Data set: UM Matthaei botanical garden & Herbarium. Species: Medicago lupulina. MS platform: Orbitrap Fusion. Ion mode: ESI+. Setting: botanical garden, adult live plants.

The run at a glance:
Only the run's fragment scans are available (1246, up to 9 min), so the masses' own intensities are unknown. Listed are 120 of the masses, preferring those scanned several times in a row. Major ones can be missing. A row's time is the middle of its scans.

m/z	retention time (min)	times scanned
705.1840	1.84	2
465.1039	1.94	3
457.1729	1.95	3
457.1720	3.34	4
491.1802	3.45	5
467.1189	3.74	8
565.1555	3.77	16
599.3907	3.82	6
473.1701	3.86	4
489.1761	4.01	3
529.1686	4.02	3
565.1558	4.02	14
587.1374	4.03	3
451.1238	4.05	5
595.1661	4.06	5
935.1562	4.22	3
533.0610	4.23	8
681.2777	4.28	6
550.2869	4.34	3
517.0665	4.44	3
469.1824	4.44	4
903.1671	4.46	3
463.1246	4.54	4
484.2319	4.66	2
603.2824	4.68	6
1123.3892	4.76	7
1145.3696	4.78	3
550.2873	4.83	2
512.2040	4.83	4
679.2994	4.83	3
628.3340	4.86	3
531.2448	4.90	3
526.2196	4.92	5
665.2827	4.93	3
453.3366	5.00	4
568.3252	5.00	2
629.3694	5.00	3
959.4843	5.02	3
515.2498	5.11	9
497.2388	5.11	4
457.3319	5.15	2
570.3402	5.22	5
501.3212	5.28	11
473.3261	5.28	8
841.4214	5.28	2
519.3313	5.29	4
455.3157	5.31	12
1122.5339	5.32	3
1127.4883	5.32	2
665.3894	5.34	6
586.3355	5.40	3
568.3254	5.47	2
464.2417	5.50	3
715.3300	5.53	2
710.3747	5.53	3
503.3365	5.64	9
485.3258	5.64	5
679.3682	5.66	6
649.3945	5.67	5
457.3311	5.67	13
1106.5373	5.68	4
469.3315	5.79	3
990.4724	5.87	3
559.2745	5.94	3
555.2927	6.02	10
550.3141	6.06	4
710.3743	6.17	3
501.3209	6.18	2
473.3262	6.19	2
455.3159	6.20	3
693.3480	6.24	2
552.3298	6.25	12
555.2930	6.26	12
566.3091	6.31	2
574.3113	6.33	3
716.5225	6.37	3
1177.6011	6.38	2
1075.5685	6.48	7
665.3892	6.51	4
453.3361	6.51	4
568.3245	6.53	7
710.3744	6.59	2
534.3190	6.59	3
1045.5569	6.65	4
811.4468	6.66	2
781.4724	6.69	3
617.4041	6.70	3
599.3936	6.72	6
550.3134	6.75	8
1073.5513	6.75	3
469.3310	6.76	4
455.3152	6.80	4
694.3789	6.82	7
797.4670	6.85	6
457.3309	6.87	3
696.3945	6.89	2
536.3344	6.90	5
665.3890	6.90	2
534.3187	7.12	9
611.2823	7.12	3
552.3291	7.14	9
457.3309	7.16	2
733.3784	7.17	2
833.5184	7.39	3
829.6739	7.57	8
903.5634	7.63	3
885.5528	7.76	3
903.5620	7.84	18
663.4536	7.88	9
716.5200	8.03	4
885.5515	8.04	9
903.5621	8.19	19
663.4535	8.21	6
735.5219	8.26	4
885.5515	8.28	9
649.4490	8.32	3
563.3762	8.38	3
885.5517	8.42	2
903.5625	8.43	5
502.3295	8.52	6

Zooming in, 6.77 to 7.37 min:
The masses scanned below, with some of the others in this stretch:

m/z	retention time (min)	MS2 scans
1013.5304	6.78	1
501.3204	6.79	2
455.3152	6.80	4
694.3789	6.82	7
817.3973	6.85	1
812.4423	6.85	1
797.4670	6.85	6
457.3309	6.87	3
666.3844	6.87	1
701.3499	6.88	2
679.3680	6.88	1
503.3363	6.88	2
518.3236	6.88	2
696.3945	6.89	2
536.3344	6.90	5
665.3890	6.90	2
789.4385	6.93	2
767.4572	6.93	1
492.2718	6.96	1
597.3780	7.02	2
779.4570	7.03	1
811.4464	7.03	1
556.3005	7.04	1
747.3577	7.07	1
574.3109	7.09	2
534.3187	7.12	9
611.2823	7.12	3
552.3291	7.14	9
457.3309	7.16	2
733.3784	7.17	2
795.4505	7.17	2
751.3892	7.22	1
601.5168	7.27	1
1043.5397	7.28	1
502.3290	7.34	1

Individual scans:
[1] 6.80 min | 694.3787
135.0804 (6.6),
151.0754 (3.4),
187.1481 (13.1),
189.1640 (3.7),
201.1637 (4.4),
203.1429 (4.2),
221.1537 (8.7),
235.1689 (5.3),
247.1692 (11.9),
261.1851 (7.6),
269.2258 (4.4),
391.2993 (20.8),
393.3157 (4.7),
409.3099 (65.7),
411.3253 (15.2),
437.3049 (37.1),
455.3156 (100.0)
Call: C36H56NO12+; most likely C36H52O12 as [M+NH4]+. No structure assigned. (p = 0.99).
Peaks: 135.0804 C9H11O+; 187.1481 C14H19+; 201.1637 C15H21+; 203.1429 C14H19O+; 221.1537 C14H21O2+; 235.1689 C15H23O2+; 247.1692 C16H23O2+; 261.1851 C17H25O2+; 269.2258 C20H29+; 391.2993 C28H39O+; 393.3157 C28H41O+; 409.3099 C28H41O2+; 411.3253 C28H43O2+; 437.3049 C29H41O3+; 455.3156 C29H43O4+

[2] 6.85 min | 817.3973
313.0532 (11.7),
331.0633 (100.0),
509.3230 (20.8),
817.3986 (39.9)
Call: C41H62NaO15+; most likely C41H62O15 as [M+Na]+. No structure assigned. (p = 0.96).
Peaks: 313.0532 C11H14NaO9+; 331.0633 C11H16NaO10+; 509.3230 C30H46NaO5+; 817.3986 C41H62NaO15+ precursor

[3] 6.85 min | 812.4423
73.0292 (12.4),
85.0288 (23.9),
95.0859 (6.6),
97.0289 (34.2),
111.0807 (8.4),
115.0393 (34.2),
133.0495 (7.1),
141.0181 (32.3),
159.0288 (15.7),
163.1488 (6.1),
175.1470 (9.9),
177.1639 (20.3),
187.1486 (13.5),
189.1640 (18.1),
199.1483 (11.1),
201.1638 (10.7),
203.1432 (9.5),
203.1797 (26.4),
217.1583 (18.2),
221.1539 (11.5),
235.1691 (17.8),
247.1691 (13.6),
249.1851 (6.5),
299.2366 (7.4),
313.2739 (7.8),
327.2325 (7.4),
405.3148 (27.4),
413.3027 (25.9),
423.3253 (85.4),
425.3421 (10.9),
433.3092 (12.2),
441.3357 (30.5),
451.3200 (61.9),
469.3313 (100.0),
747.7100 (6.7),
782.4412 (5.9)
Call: Comes out with scan 2, and the two masses fit one molecule, C41H62O15, as [M+Na]+ there and [M+NH4]+ here. The ion is then C41H66NO15+.
Peaks: 73.0292 C3H5O2+; 85.0288 C4H5O2+; 95.0859 C7H11+; 97.0289 C5H5O2+; 111.0807 C7H11O+; 115.0393 C5H7O3+; 133.0495 C5H9O4+; 141.0181 C6H5O4+; 159.0288 C6H7O5+; 163.1488 C12H19+; 177.1639 C13H21+; 187.1486 C14H19+; 189.1640 C14H21+; 199.1483 C15H19+; 201.1638 C15H21+; 203.1432 C14H19O+; 203.1797 C15H23+; 217.1583 C15H21O+; 221.1539 C14H21O2+; 235.1691 C15H23O2+; 247.1691 C16H23O2+; 249.1851 C16H25O2+; 299.2366 C21H31O+; 313.2739 C19H37O3+; 327.2325 C22H31O2+; 405.3148 C29H41O+; 423.3253 C29H43O2+; 425.3421 C29H45O2+; 433.3092 C30H41O2+; 441.3357 C29H45O3+; 451.3200 C30H43O3+; 469.3313 C30H45O4+

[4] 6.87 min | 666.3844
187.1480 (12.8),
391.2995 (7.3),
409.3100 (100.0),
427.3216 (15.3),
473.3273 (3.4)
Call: Ion formula probably C35H56NO11+. (p = 0.60).
Peaks: 187.1480 C14H19+; 391.2995 C28H39O+; 409.3100 C28H41O2+; 427.3216 C28H43O3+

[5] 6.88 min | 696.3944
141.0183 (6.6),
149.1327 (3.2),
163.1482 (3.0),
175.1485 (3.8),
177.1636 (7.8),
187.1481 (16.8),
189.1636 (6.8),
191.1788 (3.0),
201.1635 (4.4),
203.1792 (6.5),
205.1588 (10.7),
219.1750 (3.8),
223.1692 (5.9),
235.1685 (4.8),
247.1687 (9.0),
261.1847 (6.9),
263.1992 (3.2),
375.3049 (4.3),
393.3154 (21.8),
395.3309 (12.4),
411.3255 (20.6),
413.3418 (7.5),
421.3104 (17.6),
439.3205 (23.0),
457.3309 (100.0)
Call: Likely Medicagenic acid 3-O-b-glucuronide, CC1(C)CCC2(C(=O)O)CCC3(C)C(=CCC4C5(C)CC(O)C(OC6OC(C(=O)O)C(O)C(O)C6O)C(C)(C(=O)O)C5CCC43C)C2C1 or a close isomer (C36H54O12, [M+NH4]+). (p = 0.79).
Peaks: 141.0183 C6H5O4+; 177.1636 C13H21+; 187.1481 C14H19+; 189.1636 C14H21+; 201.1635 C15H21+; 203.1792 C15H23+; 205.1588 C14H21O+; 223.1692 C14H23O2+; 235.1685 C15H23O2+; 247.1687 C16H23O2+; 261.1847 C17H25O2+; 375.3049 C28H39+; 393.3154 C28H41O+; 395.3309 C28H43O+; 411.3255 C28H43O2+; 413.3418 C28H45O2+; 421.3104 C29H41O2+; 439.3205 C29H43O3+; 457.3309 C29H45O4+
Structure candidates for C36H54O12 [M+NH4]+, most likely first: Medicagenic acid 3-O-b-glucuronide, CC1(C)CCC2(C(=O)O)CCC3(C)C(=CCC4C5(C)CC(O)C(OC6OC(C(=O)O)C(O)C(O)C6O)C(C)(C(=O)O)C5CCC43C)C2C1 (0.10); something else (0.90)

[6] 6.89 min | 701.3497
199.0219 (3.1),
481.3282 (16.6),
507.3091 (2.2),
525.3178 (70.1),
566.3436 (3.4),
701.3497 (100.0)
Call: Elutes with scan 5, and together they fit one molecule, C36H54O12, as [M+NH4]+ there and [M+Na]+ here. That would make the ion C36H54NaO12+.
Peaks: 199.0219 C6H8NaO6+; 481.3282 C29H46NaO4+; 525.3178 C30H46NaO6+ (loss of C6H8O6); 701.3497 C36H54NaO12+ precursor

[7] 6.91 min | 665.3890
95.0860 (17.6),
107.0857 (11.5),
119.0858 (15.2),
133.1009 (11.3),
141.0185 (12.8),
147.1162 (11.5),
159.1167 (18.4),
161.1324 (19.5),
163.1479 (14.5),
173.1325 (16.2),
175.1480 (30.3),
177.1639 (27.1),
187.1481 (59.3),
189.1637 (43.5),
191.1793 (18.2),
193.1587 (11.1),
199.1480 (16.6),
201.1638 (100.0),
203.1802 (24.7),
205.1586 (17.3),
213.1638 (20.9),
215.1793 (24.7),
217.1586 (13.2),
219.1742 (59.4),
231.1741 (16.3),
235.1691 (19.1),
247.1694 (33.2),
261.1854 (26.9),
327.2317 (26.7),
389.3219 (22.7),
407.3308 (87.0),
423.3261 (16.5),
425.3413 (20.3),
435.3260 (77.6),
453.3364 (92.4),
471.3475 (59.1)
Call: [M+H]+ of C36H56O11; a weak lead is CC1(C)CCC2(C(=O)O)CCC3(C)C(=CCC4C5(C)CC(O)C(OC6OC(C(=O)O)C(O)C(O)C6O)C(C)(CO)C5CCC43C)C2C1 or something close to it. (p = 0.52).
Peaks: 95.0860 C7H11+; 107.0857 C8H11+; 119.0858 C9H11+; 133.1009 C10H13+; 141.0185 C6H5O4+; 147.1162 C11H15+; 159.1167 C12H15+; 161.1324 C12H17+; 163.1479 C12H19+; 173.1325 C13H17+; 175.1480 C13H19+; 177.1639 C13H21+; 187.1481 C14H19+; 189.1637 C14H21+; 191.1793 C14H23+; 193.1587 C13H21O+; 199.1480 C15H19+; 201.1638 C15H21+; 203.1802 C15H23+; 205.1586 C14H21O+; 213.1638 C16H21+; 215.1793 C16H23+; 217.1586 C15H21O+; 219.1742 C15H23O+; 231.1741 C16H23O+; 235.1691 C15H23O2+; 247.1694 C16H23O2+; 261.1854 C17H25O2+; 327.2317 C22H31O2+; 389.3219 C29H41+; 407.3308 C29H43O+; 423.3261 C29H43O2+; 425.3413 C29H45O2+; 435.3260 C30H43O2+; 453.3364 C30H45O3+; 471.3475 C30H47O4+ (loss of C6H10O7)

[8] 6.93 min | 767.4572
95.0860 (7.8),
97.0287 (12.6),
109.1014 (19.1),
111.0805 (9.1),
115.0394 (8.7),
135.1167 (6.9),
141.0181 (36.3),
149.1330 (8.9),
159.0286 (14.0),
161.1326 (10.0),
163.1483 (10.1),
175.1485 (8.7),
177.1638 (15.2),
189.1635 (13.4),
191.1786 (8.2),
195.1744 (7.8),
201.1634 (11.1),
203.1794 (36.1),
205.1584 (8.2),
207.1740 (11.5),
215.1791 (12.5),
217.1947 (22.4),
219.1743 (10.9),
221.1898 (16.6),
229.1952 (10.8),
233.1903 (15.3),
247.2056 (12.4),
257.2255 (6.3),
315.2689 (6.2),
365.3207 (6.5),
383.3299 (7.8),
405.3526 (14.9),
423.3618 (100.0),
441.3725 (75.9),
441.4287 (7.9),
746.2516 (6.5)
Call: Likely Soyasaponin IV, CC1(C)CC(O)C2(C)CCC3(C)C(=CCC4C5(C)CCC(OC6OC(C(=O)O)C(O)C(O)C6OC6OCC(O)C(O)C6O)C(C)(CO)C5CCC43C)C2C1 or a close isomer (C41H66O13, [M+H]+). (p = 0.82).
Peaks: 95.0860 C7H11+; 97.0287 C5H5O2+; 109.1014 C8H13+; 111.0805 C7H11O+; 115.0394 C5H7O3+; 135.1167 C10H15+; 141.0181 C6H5O4+; 149.1330 C11H17+; 159.0286 C6H7O5+; 161.1326 C12H17+; 163.1483 C12H19+; 175.1485 C13H19+; 177.1638 C13H21+; 189.1635 C14H21+; 195.1744 C13H23O+; 201.1634 C15H21+; 203.1794 C15H23+; 205.1584 C14H21O+; 207.1740 C14H23O+; 215.1791 C16H23+; 217.1947 C16H25+; 219.1743 C15H23O+; 221.1898 C15H25O+; 229.1952 C17H25+; 233.1903 C16H25O+; 247.2056 C17H27O+; 257.2255 C19H29+; 315.2689 C22H35O+; 365.3207 C27H41+; 383.3299 C27H43O+; 405.3526 C30H45+; 423.3618 C30H47O+; 441.3725 C30H49O2+; 441.4287 C28H57O3+
Structure candidates for C41H66O13 [M+H]+, most likely first: Soyasaponin IV, CC1(C)CC(O)C2(C)CCC3(C)C(=CCC4C5(C)CCC(OC6OC(C(=O)O)C(O)C(O)C6OC6OCC(O)C(O)C6O)C(C)(CO)C5CCC43C)C2C1 (0.30); CC1(C)CC(O)C2(C)CCC3(C)C(=CCC4C5(C)CCC(OC6OC(C(=O)O)C(O)C(O)C6OC6OC(CO)C(O)C6O)C(C)(CO)C5CCC43C)C2C1 (0.05); something else (0.65)

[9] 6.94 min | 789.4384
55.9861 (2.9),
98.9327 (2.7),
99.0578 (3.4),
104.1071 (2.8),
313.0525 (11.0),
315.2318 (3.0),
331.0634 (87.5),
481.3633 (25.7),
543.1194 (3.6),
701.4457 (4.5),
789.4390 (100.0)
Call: Elutes with scan 8, and the two masses fit one molecule, C41H66O13, as [M+H]+ there and [M+Na]+ here. Likely Soyasaponin IV, CC1(C)CC(O)C2(C)CCC3(C)C(=CCC4C5(C)CCC(OC6OC(C(=O)O)C(O)C(O)C6OC6OCC(O)C(O)C6O)C(C)(CO)C5CCC43C)C2C1 or a close isomer (C41H66O13, [M+Na]+). (p = 0.78).
Peaks: 313.0525 C11H14NaO9+; 331.0634 C11H16NaO10+; 789.4390 C41H66NaO13+ precursor
Structure candidates for C41H66O13 [M+Na]+, most likely first: Soyasaponin IV, CC1(C)CC(O)C2(C)CCC3(C)C(=CCC4C5(C)CCC(OC6OC(C(=O)O)C(O)C(O)C6OC6OCC(O)C(O)C6O)C(C)(CO)C5CCC43C)C2C1 (0.23); something else (0.77)

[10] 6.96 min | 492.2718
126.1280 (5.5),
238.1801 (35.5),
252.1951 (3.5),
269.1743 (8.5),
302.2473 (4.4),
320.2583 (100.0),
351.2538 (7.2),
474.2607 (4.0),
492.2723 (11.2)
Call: Tentatively the lipid LPE 18:3;O (C23H42NO8P, [M+H]+). A better scan would help confirm this. (p = 0.66).
Peaks: 126.1280 C8H16N+; 238.1801 C14H24NO2+; 269.1743 C15H25O4+; 302.2473 C20H32NO+; 320.2583 C20H34NO2+ (loss of C3H9O6P); 351.2538 C21H35O4+ (loss of C2H8NO4P); 492.2723 C23H43NO8P+ precursor

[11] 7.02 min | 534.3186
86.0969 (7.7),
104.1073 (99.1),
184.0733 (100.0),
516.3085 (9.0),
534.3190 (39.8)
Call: Probably PC 18:2, C26H48NO8P, as [M+H]+. (p = 0.88).
Peaks: 86.0969 C5H12N+; 104.1073 C5H14NO+; 184.0733 C5H15NO4P+; 516.3085 C26H47NO7P+ (loss of H2O); 534.3190 C26H49NO8P+ precursor

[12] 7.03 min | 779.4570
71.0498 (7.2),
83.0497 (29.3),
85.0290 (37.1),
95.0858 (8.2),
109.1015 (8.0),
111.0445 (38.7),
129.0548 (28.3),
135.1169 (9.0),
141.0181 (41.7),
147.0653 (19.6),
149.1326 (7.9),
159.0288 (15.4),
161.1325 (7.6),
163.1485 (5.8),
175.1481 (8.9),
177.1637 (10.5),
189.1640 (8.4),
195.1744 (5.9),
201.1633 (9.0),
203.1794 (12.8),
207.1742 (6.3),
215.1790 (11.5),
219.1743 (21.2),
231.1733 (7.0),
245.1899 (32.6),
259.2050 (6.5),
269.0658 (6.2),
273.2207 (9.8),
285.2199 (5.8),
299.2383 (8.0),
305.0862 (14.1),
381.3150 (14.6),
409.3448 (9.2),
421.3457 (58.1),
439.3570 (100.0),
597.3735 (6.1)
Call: C42H67O13+; most likely C42H66O13 as [M+H]+. No structure assigned. (p = 0.89). Class: Prenol lipids.
Peaks: 71.0498 C4H7O+; 83.0497 C5H7O+; 85.0290 C4H5O2+; 95.0858 C7H11+; 109.1015 C8H13+; 111.0445 C6H7O2+; 129.0548 C6H9O3+; 135.1169 C10H15+; 141.0181 C6H5O4+; 147.0653 C6H11O4+; 149.1326 C11H17+; 159.0288 C6H7O5+; 161.1325 C12H17+; 163.1485 C12H19+; 175.1481 C13H19+; 177.1637 C13H21+; 189.1640 C14H21+; 195.1744 C13H23O+; 201.1633 C15H21+; 203.1794 C15H23+; 207.1742 C14H23O+; 215.1790 C16H23+; 219.1743 C15H23O+; 245.1899 C17H25O+; 259.2050 C18H27O+; 269.0658 C12H13O7+; 273.2207 C19H29O+; 299.2383 C21H31O+; 305.0862 C12H17O9+; 381.3150 C27H41O+; 421.3457 C30H45O+; 439.3570 C30H47O2+

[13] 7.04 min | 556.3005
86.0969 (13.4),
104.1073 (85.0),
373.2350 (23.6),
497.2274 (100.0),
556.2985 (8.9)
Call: Comes out with scan 11, and together they fit one molecule, C26H48NO8P, as [M+H]+ there and [M+Na]+ here. The ion is then C26H48NNaO8P+.
Peaks: 86.0969 C5H12N+; 104.1073 C5H14NO+; 497.2274 C23H39NaO8P+ (loss of C3H9N); 556.2985 C26H48NNaO8P+ precursor
Structure candidates for C26H48NO8P [M+Na]+, most likely first: CCCCCc1oc(CCCCCCC(=O)OCC(O)COP(=O)([O-])OCC[N+](C)(C)C)c(C)c1C (in silico) (0.12); CCCCCc1oc(CCCCCCC(=O)OC(CO)COP(=O)([O-])OCC[N+](C)(C)C)c(C)c1C (in silico) (0.05); something else (0.83)

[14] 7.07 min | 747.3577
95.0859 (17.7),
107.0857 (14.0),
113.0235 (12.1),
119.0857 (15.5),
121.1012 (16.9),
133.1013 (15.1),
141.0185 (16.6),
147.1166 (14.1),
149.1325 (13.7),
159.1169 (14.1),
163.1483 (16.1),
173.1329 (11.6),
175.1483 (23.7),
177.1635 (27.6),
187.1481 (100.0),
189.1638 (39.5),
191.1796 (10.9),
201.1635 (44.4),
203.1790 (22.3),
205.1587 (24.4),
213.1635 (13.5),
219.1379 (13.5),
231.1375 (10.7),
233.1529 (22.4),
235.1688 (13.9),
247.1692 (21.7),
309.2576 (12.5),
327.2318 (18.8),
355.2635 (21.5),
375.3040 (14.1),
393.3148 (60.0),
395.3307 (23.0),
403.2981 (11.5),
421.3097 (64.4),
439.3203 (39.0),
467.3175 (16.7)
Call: Tentative formulas, best first: C39H55O14+ 0.74. The first would be C39H54O14 as [M+H]+. Assuming C39H55O14+: fragments: 467.3175 C30H43O4+, 439.3203 C29H43O3+, 421.3097 C29H41O2+, 395.3307 C28H43O+, 393.3148 C28H41O+, 375.3040 C28H39+, 355.2635 C24H35O2+, 327.2318 C22H31O2+, 309.2576 C23H33+, 247.1692 C16H23O2+, 235.1688 C15H23O2+, 233.1529 C15H21O2+, 231.1375 C15H19O2+, 219.1379 C14H19O2+, 213.1635 C16H21+, 205.1587 C14H21O+, 203.1790 C15H23+, 201.1635 C15H21+, 191.1796 C14H23+, 189.1638 C14H21+, 187.1481 C14H19+, 177.1635 C13H21+, 175.1483 C13H19+, 173.1329 C13H17+, 163.1483 C12H19+, 159.1169 C12H15+, 149.1325 C11H17+, 147.1166 C11H15+, 141.0185 C6H5O4+, 133.1013 C10H13+, 121.1012 C9H13+, 119.0857 C9H11+, 113.0235 C5H5O3+, 107.0857 C8H11+, 95.0859 C7H11+.

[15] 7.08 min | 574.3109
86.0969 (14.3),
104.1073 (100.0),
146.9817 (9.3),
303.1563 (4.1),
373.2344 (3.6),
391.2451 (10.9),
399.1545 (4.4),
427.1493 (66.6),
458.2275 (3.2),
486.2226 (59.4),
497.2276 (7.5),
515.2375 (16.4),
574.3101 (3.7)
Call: Tentatively the lipid LPC 18:2;O2 (C26H50NO9P, [M+Na]+). (p = 0.55).
Peaks: 86.0969 C5H12N+; 104.1073 C5H14NO+; 146.9817 C2H5NaO4P+; 391.2451 C21H36NaO5+ (loss of C5H14NO4P); 399.1545 C17H29NaO7P+ (loss of C9H21NO2); 486.2226 C21H38NNaO8P+ (loss of C5H12O); 515.2375 C23H41NaO9P+ (loss of C3H9N); 574.3101 C26H50NNaO9P+ precursor

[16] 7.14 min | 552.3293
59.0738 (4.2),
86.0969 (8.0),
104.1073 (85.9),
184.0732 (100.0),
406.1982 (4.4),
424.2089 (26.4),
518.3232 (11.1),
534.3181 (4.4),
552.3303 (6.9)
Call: Comes out with scan 15, and the two masses fit one molecule, C26H50NO9P, as [M+Na]+ there and [M+H]+ here. Tentatively the lipid LPC 18:2;O2 (C26H50NO9P, [M+H]+). (p = 0.91).
Peaks: 86.0969 C5H12N+; 104.1073 C5H14NO+; 184.0732 C5H15NO4P+; 406.1982 C18H33NO7P+ (loss of C8H18O2); 424.2089 C18H35NO8P+ (loss of C8H16O); 534.3181 C26H49NO8P+ (loss of H2O); 552.3303 C26H51NO9P+ precursor

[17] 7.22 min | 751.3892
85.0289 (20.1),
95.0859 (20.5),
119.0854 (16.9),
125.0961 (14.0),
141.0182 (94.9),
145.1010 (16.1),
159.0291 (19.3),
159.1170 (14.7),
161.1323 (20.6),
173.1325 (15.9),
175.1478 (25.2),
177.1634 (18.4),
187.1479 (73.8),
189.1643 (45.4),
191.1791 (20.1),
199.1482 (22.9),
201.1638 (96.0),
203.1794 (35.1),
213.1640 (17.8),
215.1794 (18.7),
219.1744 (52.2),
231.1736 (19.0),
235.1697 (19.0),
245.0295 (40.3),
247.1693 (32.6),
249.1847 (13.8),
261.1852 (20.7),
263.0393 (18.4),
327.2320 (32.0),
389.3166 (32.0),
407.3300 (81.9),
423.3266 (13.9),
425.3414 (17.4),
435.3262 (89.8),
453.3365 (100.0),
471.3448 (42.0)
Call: Low-mass fragments fit 173.1325 C13H17+, 161.1323 C12H17+, 159.1170 C12H15+, 145.1010 C11H13+, 119.0854 C9H11+, 95.0859 C7H11+, 85.0289 C4H5O2+.

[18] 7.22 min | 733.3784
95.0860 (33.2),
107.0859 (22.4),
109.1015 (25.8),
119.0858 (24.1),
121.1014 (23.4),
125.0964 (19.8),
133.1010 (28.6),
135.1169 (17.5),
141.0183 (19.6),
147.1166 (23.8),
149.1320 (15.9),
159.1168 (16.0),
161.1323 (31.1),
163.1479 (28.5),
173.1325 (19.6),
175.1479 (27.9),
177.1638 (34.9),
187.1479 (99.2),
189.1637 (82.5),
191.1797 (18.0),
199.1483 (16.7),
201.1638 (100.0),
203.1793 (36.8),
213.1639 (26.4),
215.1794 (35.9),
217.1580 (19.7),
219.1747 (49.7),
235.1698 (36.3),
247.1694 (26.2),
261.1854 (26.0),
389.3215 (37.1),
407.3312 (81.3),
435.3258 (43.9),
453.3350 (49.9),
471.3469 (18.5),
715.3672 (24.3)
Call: Tentatively the lipid SQDG 25:1;O (C34H62O13S, [M+Na]+). Another ion of the same compound would help confirm this. (p = 0.51).
Peaks: 95.0860 C7H11+; 107.0859 C8H11+; 109.1015 C8H13+; 119.0858 C9H11+; 121.1014 C9H13+; 125.0964 C8H13O+; 133.1010 C10H13+; 135.1169 C10H15+; 141.0183 C6H5O4+; 147.1166 C11H15+; 149.1320 C11H17+; 159.1168 C12H15+; 161.1323 C12H17+; 163.1479 C12H19+; 173.1325 C13H17+; 175.1479 C13H19+; 177.1638 C13H21+; 187.1479 C14H19+; 189.1637 C14H21+; 191.1797 C14H23+; 199.1483 C15H19+; 201.1638 C15H21+; 203.1793 C15H23+; 213.1639 C16H21+; 215.1794 C16H23+; 217.1580 C15H21O+; 219.1747 C15H23O+; 235.1698 C15H23O2+; 247.1694 C16H23O2+; 261.1854 C17H25O2+; 435.3258 C25H48NaO2S+; 715.3672 C34H60NaO12S+ (loss of H2O)

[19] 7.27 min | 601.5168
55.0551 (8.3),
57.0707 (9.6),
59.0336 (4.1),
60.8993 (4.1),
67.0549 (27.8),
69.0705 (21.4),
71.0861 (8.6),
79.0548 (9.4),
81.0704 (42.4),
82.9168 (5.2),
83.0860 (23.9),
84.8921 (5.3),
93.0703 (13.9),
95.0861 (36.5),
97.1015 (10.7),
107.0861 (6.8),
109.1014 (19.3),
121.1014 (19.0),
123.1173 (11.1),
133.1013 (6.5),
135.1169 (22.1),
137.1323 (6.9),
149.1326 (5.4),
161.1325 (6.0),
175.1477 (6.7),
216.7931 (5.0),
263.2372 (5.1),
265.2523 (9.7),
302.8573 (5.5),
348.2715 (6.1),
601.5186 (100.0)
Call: C39H69O4+; most likely C39H70O5 as [M+H-H2O]+. No structure assigned. (p = 0.89). Class: Glycerolipids.
Peaks: 55.0551 C4H7+; 57.0707 C4H9+; 67.0549 C5H7+; 69.0705 C5H9+; 71.0861 C5H11+; 79.0548 C6H7+; 81.0704 C6H9+; 83.0860 C6H11+; 93.0703 C7H9+; 95.0861 C7H11+; 97.1015 C7H13+; 107.0861 C8H11+; 109.1014 C8H13+; 121.1014 C9H13+; 123.1173 C9H15+; 133.1013 C10H13+; 135.1169 C10H15+; 137.1323 C10H17+; 149.1326 C11H17+; 161.1325 C12H17+; 175.1477 C13H19+; 263.2372 C18H31O+; 265.2523 C18H33O+; 601.5186 C39H69O4+ precursor

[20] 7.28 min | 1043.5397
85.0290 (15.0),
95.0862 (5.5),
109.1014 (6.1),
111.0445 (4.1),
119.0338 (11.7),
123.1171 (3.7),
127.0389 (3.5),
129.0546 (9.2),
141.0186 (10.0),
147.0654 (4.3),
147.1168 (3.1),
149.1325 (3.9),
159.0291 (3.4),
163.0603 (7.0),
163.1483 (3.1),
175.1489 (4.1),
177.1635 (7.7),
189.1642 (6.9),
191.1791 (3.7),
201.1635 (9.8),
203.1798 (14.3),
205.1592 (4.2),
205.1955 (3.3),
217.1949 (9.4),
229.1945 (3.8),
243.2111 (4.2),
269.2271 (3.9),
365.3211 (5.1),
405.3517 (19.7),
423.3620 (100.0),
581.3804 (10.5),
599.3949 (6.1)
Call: Composition C52H83O21+; not identified further. (p = 0.98). Class: Prenol lipids.
Peaks: 85.0290 C4H5O2+; 95.0862 C7H11+; 109.1014 C8H13+; 111.0445 C6H7O2+; 119.0338 C4H7O4+; 129.0546 C6H9O3+; 141.0186 C6H5O4+; 147.0654 C6H11O4+; 163.0603 C6H11O5+; 175.1489 C13H19+; 177.1635 C13H21+; 189.1642 C14H21+; 201.1635 C15H21+; 203.1798 C15H23+; 205.1592 C14H21O+; 217.1949 C16H25+; 243.2111 C18H27+; 365.3211 C27H41+; 405.3517 C30H45+; 423.3620 C30H47O+; 599.3949 C36H55O7+

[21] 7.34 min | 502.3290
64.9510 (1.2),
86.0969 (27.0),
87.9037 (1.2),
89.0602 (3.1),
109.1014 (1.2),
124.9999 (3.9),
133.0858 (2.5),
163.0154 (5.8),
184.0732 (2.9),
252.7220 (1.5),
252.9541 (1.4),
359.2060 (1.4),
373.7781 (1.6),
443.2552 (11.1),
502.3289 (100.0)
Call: Ion formula probably C26H49NO6P+. (p = 0.82). Class: Glycerophospholipids.
Peaks: 86.0969 C5H12N+; 109.1014 C8H13+; 124.9999 C2H6O4P+; 163.0154 C5H8O4P+; 184.0732 C5H15NO4P+; 443.2552 C23H40O6P+ (loss of C3H9N); 502.3289 C26H49NO6P+ precursor

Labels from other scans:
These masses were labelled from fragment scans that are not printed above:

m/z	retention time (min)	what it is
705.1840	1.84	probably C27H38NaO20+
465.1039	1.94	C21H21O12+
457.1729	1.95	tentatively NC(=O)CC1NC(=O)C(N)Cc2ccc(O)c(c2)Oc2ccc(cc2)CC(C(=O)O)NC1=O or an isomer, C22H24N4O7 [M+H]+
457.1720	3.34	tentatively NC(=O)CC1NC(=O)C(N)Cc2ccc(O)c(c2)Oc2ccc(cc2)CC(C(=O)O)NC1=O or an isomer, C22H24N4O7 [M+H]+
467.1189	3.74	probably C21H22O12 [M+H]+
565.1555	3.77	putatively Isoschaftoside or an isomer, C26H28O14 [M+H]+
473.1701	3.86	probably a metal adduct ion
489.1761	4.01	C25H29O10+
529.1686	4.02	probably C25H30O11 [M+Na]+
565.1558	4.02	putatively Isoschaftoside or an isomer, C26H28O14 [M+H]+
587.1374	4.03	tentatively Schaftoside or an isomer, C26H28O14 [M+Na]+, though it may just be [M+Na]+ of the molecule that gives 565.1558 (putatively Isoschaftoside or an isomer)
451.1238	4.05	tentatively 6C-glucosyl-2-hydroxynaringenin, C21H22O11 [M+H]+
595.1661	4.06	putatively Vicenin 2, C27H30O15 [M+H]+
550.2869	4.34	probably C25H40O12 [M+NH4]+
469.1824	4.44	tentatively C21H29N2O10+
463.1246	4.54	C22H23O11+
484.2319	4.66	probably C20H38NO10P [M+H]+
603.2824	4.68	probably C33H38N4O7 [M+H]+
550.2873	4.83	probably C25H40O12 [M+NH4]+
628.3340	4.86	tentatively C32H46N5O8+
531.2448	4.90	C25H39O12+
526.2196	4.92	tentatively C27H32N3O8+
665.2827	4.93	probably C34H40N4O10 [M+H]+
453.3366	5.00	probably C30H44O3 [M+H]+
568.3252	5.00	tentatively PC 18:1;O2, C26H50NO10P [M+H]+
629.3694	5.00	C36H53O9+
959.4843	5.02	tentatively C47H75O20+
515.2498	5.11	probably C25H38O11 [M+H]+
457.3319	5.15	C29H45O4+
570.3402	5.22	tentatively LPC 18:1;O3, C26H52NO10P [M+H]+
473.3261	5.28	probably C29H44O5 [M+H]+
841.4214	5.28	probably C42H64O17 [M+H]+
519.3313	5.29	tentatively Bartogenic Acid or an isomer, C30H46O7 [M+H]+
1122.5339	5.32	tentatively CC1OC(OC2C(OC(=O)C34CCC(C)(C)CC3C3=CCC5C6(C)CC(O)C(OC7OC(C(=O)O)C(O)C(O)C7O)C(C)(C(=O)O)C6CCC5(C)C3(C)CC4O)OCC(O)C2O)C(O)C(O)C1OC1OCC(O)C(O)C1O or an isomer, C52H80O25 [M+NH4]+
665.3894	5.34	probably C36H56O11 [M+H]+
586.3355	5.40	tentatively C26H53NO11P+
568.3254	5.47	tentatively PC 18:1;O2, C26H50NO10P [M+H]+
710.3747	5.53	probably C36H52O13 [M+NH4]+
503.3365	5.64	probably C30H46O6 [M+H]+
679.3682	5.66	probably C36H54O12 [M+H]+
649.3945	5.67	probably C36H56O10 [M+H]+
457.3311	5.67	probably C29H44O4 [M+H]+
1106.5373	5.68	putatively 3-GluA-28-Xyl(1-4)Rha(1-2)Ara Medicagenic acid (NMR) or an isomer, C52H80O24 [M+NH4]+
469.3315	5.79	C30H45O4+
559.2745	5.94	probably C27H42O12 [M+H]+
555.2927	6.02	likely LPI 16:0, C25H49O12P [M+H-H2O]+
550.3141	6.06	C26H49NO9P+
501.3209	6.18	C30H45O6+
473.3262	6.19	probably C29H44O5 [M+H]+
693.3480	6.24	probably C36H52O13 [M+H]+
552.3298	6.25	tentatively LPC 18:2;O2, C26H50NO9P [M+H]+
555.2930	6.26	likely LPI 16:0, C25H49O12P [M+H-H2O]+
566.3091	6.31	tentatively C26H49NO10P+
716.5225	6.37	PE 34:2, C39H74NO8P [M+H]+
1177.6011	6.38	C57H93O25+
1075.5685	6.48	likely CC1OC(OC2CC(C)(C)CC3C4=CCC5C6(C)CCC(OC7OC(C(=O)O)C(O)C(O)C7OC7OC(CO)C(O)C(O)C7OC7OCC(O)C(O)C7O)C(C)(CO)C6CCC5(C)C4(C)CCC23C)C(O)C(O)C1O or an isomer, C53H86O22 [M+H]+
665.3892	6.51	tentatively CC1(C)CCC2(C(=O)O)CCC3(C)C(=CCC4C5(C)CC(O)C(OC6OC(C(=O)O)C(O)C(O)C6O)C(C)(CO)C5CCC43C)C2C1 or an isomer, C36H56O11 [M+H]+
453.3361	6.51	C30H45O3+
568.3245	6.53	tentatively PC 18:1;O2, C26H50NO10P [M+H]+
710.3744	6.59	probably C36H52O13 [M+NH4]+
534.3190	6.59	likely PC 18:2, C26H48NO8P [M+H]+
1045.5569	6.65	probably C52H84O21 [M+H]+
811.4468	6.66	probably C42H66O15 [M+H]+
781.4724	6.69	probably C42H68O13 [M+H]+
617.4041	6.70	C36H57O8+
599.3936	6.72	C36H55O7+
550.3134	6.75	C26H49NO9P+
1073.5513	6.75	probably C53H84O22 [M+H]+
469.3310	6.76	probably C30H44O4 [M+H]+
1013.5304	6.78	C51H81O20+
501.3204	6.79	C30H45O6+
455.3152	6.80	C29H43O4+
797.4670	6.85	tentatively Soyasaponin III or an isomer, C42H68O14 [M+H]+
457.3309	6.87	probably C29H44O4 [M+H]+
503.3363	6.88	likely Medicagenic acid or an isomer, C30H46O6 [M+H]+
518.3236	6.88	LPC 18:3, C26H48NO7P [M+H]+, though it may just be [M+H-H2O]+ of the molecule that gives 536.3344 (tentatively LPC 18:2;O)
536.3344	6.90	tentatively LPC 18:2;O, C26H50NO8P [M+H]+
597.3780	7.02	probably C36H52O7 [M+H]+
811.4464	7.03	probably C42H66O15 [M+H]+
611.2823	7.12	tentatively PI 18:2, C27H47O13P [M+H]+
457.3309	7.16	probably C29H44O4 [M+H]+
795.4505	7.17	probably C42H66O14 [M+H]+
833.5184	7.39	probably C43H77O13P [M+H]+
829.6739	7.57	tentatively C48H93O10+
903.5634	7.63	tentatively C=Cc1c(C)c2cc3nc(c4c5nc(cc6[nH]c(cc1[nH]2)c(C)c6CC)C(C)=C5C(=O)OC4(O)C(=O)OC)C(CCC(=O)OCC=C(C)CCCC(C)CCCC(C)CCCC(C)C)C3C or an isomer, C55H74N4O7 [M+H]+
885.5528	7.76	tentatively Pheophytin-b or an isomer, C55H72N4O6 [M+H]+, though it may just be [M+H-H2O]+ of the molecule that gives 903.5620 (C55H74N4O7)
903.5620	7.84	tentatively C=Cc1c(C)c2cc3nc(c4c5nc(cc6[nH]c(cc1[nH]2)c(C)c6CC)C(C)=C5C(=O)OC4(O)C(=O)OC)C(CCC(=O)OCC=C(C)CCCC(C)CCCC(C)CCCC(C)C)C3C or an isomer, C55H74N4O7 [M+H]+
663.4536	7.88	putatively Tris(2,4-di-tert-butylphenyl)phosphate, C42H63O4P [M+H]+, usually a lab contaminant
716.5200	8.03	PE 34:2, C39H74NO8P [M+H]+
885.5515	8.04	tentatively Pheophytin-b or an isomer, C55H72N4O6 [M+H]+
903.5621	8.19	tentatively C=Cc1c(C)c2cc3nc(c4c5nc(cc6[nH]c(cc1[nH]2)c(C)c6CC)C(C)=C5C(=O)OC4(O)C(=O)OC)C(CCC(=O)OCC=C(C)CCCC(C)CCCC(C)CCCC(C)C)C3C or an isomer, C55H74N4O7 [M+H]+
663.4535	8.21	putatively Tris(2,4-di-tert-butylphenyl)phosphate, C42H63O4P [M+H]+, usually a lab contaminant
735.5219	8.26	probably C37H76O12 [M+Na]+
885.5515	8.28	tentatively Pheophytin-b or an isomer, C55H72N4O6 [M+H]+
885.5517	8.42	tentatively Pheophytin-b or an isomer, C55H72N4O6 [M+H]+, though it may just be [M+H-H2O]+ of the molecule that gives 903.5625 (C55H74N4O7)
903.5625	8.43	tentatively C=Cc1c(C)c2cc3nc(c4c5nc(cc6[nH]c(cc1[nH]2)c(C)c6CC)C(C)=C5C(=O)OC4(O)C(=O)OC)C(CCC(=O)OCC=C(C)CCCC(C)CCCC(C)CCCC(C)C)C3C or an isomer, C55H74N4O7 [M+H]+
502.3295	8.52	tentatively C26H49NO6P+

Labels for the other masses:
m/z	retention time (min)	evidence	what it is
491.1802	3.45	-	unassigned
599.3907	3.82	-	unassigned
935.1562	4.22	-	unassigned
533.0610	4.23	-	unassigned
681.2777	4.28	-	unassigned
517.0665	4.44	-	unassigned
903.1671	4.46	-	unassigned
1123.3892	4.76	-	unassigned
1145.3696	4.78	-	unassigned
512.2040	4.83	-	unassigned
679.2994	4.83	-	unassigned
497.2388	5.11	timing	probably [M+H-H2O]+ of the molecule that gives 515.2498 (C25H38O11)
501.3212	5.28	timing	probably [M+H-H2O]+ of the molecule that gives 519.3313 (tentatively Bartogenic Acid or an isomer)
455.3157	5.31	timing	probably [M+H-H2O]+ of the molecule that gives 473.3261 (C29H44O5)
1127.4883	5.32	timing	probably [M+Na]+ of the molecule that gives 1122.5339 (C52H80O25)
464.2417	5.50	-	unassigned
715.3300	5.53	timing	probably [M+Na]+ of the molecule that gives 710.3747 (C36H52O13)
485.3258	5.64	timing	probably [M+H-H2O]+ of the molecule that gives 503.3365 (C30H46O6)
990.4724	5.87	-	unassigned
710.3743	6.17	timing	probably [M+NH4]+ of the molecule that gives 693.3480 (C36H52O13)
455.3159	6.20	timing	probably [M+H-H2O]+ of the molecule that gives 473.3262 (C29H44O5)
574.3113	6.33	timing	probably [M+Na]+ of the molecule that gives 552.3298 (tentatively LPC 18:2;O2)
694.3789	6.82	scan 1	probably C36H52O12 [M+NH4]+
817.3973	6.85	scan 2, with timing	probably [M+Na]+ of the molecule that gives 812.4423 (C41H62O15)
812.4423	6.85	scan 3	probably C41H62O15 [M+NH4]+
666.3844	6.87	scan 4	tentatively C35H56NO11+
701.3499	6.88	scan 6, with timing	probably [M+Na]+ of the molecule that gives 696.3945 (likely Medicagenic acid 3-O-b-glucuronide or an isomer)
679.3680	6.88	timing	probably [M+H]+ of the molecule that gives 696.3945 (likely Medicagenic acid 3-O-b-glucuronide or an isomer)
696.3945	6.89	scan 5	likely Medicagenic acid 3-O-b-glucuronide or an isomer, C36H54O12 [M+NH4]+
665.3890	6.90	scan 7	tentatively CC1(C)CCC2(C(=O)O)CCC3(C)C(=CCC4C5(C)CC(O)C(OC6OC(C(=O)O)C(O)C(O)C6O)C(C)(CO)C5CCC43C)C2C1 or an isomer, C36H56O11 [M+H]+
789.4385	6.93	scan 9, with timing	probably [M+Na]+ of the molecule that gives 767.4572 (likely Soyasaponin IV or an isomer)
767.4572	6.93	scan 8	likely Soyasaponin IV or an isomer, C41H66O13 [M+H]+
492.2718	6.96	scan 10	tentatively LPE 18:3;O, C23H42NO8P [M+H]+
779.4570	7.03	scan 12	probably C42H66O13 [M+H]+
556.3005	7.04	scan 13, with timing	probably [M+Na]+ of the molecule that gives 534.3187 (likely PC 18:2)
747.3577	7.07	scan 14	unassigned
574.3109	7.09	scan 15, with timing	probably [M+Na]+ of the molecule that gives 552.3291 (tentatively LPC 18:2;O2)
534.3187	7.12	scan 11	likely PC 18:2, C26H48NO8P [M+H]+
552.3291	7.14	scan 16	tentatively LPC 18:2;O2, C26H50NO9P [M+H]+
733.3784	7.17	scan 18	tentatively SQDG 25:1;O, C34H62O13S [M+Na]+
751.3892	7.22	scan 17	unassigned
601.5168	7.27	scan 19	probably C39H70O5 [M+H-H2O]+
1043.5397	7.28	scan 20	C52H83O21+
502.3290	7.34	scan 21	tentatively C26H49NO6P+
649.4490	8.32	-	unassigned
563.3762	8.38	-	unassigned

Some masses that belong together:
- At 5.11 min, 2 masses probably come from one molecule, C25H38O11: 515.2498 [M+H]+ and 497.2388 [M+H-H2O]+.
- At 5.28 min, 2 masses probably come from one molecule, C29H44O5: 473.3261 [M+H]+ and 455.3157 [M+H-H2O]+.
- At 5.29 min, 2 masses probably come from one molecule, tentatively Bartogenic Acid or an isomer (C30H46O7): 519.3313 [M+H]+ and 501.3212 [M+H-H2O]+.
- At 5.32 min, 2 masses probably come from one molecule, tentatively CC1OC(OC2C(OC(=O)C34CCC(C)(C)CC3C3=CCC5C6(C)CC(O)C(OC7OC(C(=O)O)C(O)C(O)C7O)C(C)(C(=O)O)C6CCC5(C)C3(C)CC4O)OCC(O)C2O)C(O)C(O)C1OC1OCC(O)C(O)C1O or an isomer (C52H80O25): 1122.5339 [M+NH4]+ and 1127.4883 [M+Na]+.
- At 5.53 min, 2 masses probably come from one molecule, C36H52O13: 710.3747 [M+NH4]+ and 715.3300 [M+Na]+.
- At 5.64 min, 2 masses probably come from one molecule, C30H46O6: 503.3365 [M+H]+ and 485.3258 [M+H-H2O]+.
- At 6.19 min, 2 masses probably come from one molecule, C29H44O5: 473.3262 [M+H]+ and 455.3159 [M+H-H2O]+.
- At 6.24 min, 2 masses probably come from one molecule, C36H52O13: 693.3480 [M+H]+ and 710.3743 [M+NH4]+.
- At 6.25 min, 2 masses probably come from one molecule, tentatively LPC 18:2;O2 (C26H50NO9P): 552.3298 [M+H]+ and 574.3113 [M+Na]+.
- At 6.85 min, 2 masses probably come from one molecule, C41H62O15: 812.4423 [M+NH4]+ and 817.3973 [M+Na]+.
- At 6.89 min, 3 masses probably come from one molecule, likely Medicagenic acid 3-O-b-glucuronide or an isomer (C36H54O12): 696.3945 [M+NH4]+, 679.3680 [M+H]+ and 701.3499 [M+Na]+.
- At 6.93 min, 2 masses probably come from one molecule, likely Soyasaponin IV or an isomer (C41H66O13): 767.4572 [M+H]+ and 789.4385 [M+Na]+.
- At 7.12 min, 2 masses probably come from one molecule, likely PC 18:2 (C26H48NO8P): 534.3187 [M+H]+ and 556.3005 [M+Na]+.
- At 7.14 min, 2 masses probably come from one molecule, tentatively LPC 18:2;O2 (C26H50NO9P): 552.3291 [M+H]+ and 574.3109 [M+Na]+.